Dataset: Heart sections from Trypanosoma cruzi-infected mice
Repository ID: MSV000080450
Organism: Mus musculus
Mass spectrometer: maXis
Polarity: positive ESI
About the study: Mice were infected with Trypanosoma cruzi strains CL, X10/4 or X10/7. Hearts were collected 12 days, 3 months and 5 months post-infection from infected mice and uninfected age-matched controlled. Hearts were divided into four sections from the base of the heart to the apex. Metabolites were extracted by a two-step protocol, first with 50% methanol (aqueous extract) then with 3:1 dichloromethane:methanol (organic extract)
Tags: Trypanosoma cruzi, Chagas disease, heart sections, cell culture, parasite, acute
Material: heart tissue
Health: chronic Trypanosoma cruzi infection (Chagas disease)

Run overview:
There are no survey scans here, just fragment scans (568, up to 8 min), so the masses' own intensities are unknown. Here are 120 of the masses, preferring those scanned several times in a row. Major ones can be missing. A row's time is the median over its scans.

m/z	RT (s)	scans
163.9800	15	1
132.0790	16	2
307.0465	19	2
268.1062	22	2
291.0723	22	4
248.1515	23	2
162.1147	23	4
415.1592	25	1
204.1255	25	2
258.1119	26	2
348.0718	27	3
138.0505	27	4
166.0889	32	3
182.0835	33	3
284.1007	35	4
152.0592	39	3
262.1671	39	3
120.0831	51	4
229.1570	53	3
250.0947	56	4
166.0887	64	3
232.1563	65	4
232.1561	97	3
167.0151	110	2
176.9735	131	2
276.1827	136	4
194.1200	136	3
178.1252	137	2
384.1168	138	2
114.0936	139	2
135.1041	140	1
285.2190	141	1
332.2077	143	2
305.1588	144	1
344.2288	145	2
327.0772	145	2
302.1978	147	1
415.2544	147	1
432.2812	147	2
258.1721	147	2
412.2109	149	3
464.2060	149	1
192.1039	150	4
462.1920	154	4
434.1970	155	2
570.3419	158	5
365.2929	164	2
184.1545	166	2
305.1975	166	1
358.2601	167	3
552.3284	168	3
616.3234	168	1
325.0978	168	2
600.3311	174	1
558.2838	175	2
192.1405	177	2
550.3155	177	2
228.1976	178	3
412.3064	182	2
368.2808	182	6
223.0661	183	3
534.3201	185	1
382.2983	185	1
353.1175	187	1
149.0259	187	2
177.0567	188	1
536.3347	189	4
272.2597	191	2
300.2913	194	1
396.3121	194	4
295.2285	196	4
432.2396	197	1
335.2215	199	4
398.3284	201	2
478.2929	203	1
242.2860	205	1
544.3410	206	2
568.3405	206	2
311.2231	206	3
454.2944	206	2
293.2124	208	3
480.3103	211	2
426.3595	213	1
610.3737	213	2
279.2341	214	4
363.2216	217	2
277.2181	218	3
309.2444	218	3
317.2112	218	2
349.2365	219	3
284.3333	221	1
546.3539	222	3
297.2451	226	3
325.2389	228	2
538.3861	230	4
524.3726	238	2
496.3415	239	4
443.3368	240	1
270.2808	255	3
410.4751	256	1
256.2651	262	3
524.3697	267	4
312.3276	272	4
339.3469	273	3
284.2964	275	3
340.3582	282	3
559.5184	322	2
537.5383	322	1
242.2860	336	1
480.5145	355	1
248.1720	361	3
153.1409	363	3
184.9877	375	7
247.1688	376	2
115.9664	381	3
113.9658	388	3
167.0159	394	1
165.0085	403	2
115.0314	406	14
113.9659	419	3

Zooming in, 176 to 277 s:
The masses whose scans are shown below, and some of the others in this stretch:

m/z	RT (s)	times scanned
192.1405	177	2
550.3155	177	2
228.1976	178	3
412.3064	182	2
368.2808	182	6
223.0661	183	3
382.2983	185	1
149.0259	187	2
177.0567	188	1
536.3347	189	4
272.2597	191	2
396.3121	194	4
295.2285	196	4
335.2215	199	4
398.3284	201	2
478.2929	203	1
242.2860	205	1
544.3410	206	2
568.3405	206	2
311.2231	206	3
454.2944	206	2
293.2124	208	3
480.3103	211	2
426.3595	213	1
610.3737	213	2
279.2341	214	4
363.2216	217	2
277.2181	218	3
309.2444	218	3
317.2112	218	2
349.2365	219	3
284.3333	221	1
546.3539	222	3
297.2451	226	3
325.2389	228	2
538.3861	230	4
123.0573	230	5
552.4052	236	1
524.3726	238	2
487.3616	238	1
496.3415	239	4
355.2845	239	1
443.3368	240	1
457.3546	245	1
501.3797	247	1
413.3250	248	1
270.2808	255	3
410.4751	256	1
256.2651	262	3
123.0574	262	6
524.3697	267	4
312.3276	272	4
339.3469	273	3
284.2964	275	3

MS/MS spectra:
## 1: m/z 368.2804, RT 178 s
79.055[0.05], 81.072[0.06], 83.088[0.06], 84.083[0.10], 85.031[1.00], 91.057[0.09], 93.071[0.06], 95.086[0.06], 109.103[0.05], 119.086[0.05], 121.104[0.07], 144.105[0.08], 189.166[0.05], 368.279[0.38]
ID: The ion is C21H38NO4+. This scan alone may not settle the call. Much of the strong signal is not assigned to this ion.

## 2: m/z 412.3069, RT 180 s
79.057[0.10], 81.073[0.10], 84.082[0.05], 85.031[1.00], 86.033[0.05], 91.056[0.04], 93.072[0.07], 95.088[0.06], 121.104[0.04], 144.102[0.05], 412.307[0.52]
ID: The ion is C23H42NO5+. This scan alone may not settle the call. Much of the strong signal is not assigned to this ion.

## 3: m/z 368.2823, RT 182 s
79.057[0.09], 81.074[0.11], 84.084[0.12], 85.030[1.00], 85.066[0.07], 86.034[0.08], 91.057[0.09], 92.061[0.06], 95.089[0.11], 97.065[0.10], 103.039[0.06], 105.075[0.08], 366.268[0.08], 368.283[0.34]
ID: Best ion formula, uncertain: C21H38NO4+. Much of the strong signal is not assigned to this ion.

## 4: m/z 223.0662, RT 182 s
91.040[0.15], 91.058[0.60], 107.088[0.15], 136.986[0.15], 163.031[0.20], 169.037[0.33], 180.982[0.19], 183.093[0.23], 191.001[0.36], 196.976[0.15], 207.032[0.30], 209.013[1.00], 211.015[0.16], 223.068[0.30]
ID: Best ion formula, uncertain: C9H19S3+. This scan alone may not settle the call. Much of the strong signal is not assigned to this ion.

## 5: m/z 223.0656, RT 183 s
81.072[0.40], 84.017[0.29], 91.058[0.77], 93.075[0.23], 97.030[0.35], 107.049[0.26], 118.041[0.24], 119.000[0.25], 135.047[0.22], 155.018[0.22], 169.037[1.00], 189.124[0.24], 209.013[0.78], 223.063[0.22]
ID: Best ion formula, uncertain: C9H19S3+. This scan alone may not settle the call. Much of the strong signal is not assigned to this ion.

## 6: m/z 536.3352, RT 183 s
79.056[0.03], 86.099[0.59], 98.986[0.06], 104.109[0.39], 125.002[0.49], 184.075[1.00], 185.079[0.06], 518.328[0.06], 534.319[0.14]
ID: Likely formula C26H50NO8P ([M+H]+, ion C26H51NO8P+). Class: Glycerophospholipids.
Assigned peaks: 518.328 C26H49NO7P+

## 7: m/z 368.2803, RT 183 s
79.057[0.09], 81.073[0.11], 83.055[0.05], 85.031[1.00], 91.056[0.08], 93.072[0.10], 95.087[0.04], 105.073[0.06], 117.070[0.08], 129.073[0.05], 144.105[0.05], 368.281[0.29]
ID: The ion is C21H38NO4+. This scan alone may not settle the call. Much of the strong signal is not assigned to this ion.

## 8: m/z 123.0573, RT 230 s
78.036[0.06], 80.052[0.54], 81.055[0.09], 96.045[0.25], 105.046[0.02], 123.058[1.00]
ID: Precursor loses HCN to 96.045, HNCO to 80.052, CH3NO to 78.036. Formula: undetermined. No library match.

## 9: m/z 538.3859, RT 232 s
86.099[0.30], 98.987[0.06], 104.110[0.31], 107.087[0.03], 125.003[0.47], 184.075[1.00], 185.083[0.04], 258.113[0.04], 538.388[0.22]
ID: The ion is C27H57NO7P+. This scan alone may not settle the call.

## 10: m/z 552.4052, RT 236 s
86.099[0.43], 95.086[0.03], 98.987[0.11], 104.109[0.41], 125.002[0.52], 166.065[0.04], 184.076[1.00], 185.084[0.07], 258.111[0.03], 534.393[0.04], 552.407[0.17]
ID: Likely formula C28H58NO7P ([M+H]+, ion C28H59NO7P+).
Assigned peaks: 552.407 C28H59NO7P+ precursor; 184.076 C12H10NO+

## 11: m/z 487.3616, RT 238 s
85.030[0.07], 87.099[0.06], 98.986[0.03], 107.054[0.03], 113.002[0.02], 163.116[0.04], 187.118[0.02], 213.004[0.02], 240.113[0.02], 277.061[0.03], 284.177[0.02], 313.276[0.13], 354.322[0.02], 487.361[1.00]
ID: Fragments with one fitting formula: 85.030 C4H5O2+. Formula: undetermined. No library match.

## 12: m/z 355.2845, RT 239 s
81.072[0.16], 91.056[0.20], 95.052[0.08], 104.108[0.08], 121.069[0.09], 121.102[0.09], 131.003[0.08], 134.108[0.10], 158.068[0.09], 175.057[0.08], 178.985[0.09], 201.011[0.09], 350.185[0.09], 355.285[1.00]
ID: Fragments with one fitting formula: 121.102 C9H13+, 104.108 C5H14NO+. Formula: undetermined. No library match.

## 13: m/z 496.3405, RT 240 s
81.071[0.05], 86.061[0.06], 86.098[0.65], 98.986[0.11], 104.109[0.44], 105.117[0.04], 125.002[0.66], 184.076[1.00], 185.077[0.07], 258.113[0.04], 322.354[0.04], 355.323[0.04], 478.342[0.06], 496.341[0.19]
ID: The ion is C24H51NO7P+. Class: Glycerophospholipids. This scan alone may not settle the call.
Assigned peaks: 496.341 C24H51NO7P+ precursor; 355.323 C22H43O3+; 184.076 C12H10NO+; 86.061 C4H8NO+; 81.071 C6H9+

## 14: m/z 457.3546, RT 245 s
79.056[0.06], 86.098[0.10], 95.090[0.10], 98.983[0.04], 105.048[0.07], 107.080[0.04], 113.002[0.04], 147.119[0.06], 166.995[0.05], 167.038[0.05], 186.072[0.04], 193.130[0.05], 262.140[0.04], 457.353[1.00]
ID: Fragments with one fitting formula: 107.080 C3H11N2O2+, 86.098 C5H12N+. Formula: undetermined. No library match.

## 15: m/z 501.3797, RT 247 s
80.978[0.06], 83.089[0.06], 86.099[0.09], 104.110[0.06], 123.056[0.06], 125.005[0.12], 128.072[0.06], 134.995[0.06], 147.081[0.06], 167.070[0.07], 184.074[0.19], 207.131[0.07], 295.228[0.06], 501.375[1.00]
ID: Formula: undetermined. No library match.

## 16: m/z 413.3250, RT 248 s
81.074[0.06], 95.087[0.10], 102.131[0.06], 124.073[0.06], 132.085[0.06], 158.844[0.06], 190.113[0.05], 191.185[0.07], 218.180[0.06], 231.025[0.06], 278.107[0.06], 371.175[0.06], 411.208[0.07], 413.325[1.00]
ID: Best ion formula, uncertain: C22H46NaO5+. This ion alone may not settle the call.

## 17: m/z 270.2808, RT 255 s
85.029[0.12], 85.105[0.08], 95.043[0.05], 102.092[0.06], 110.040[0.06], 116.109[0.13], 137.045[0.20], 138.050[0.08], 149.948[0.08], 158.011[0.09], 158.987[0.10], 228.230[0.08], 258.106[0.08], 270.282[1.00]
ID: Best ion formula, uncertain: C17H36NO+. This scan alone may not settle the call.

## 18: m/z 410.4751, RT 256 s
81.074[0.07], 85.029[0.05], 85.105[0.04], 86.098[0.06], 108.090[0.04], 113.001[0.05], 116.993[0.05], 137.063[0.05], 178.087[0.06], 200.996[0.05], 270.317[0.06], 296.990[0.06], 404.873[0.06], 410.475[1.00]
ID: Best ion formula, uncertain: C28H60N+. This scan alone may not settle the call.

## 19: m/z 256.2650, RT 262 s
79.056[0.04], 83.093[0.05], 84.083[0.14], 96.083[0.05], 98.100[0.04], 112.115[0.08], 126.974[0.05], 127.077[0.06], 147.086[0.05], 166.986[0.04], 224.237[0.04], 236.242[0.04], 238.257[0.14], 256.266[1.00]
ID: The ion is C16H34NO+. This scan alone may not settle the call.

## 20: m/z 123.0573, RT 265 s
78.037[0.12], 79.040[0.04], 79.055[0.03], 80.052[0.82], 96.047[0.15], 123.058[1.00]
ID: Precursor loses HCN to 96.047, HNCO to 80.052, CH3NO to 78.037. Formula: undetermined. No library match.

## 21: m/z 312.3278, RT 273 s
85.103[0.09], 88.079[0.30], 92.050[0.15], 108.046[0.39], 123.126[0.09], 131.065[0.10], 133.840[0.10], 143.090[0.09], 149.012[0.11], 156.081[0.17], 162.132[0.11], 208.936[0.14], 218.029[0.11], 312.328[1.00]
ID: Best ion formula, uncertain: C20H42NO+. This scan alone may not settle the call.

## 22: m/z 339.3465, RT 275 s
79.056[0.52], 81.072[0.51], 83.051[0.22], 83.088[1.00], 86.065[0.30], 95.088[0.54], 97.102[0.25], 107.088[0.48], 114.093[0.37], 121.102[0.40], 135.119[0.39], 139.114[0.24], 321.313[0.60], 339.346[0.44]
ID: Best ion formula, uncertain: C22H44NO+. The selected precursor is its M+1 isotope peak.

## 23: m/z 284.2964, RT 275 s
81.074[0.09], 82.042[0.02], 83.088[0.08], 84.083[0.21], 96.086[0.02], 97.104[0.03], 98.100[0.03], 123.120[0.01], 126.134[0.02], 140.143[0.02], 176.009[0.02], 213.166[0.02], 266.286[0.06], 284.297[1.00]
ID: Likely formula C18H37NO ([M+H]+, ion C18H38NO+).

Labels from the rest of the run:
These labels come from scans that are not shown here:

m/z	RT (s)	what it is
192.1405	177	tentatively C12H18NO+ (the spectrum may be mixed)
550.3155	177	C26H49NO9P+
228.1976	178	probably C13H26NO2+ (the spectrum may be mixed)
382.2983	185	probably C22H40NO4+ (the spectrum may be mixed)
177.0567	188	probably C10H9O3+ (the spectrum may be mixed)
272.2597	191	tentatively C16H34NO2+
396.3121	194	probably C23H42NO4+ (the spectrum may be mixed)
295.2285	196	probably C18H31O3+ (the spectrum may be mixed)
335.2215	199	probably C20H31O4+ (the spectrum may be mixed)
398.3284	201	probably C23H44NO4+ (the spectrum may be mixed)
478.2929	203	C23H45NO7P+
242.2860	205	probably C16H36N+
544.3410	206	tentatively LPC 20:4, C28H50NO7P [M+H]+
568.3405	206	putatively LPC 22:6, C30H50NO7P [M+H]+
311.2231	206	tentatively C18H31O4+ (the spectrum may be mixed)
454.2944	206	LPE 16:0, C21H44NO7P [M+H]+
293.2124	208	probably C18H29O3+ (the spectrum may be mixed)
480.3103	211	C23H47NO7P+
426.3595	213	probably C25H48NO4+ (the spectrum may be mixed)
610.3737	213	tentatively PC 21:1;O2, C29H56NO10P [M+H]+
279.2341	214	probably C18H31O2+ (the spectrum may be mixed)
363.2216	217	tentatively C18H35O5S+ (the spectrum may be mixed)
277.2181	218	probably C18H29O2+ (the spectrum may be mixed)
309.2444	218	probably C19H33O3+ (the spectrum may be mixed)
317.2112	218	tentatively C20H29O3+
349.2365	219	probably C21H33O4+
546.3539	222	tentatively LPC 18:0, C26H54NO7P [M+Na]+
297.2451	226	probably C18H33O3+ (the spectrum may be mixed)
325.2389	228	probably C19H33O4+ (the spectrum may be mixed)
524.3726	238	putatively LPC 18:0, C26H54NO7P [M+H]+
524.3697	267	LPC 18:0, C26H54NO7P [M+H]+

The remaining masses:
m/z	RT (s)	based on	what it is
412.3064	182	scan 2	probably C23H42NO5+ (the spectrum may be mixed)
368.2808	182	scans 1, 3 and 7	probably C21H38NO4+ (the spectrum may be mixed)
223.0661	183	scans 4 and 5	tentatively C9H19S3+ (the spectrum may be mixed)
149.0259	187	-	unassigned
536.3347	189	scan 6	probably C26H50NO8P [M+H]+
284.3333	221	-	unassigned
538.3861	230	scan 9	probably C27H57NO7P+
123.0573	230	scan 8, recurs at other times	unassigned (perhaps background, or a peak's tail)
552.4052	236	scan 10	probably C28H58NO7P [M+H]+
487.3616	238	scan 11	unassigned
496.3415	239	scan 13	probably C24H51NO7P+
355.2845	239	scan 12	unassigned
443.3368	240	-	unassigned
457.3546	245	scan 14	unassigned
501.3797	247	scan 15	unassigned
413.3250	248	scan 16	tentatively C22H46NaO5+
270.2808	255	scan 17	tentatively C17H36NO+
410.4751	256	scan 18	tentatively C28H60N+
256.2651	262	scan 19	probably C16H34NO+
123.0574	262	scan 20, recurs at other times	unassigned (perhaps background, or a peak's tail)
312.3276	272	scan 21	tentatively C20H42NO+
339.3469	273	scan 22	perhaps an isotope peak of C22H44NO+
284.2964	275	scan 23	probably C18H37NO [M+H]+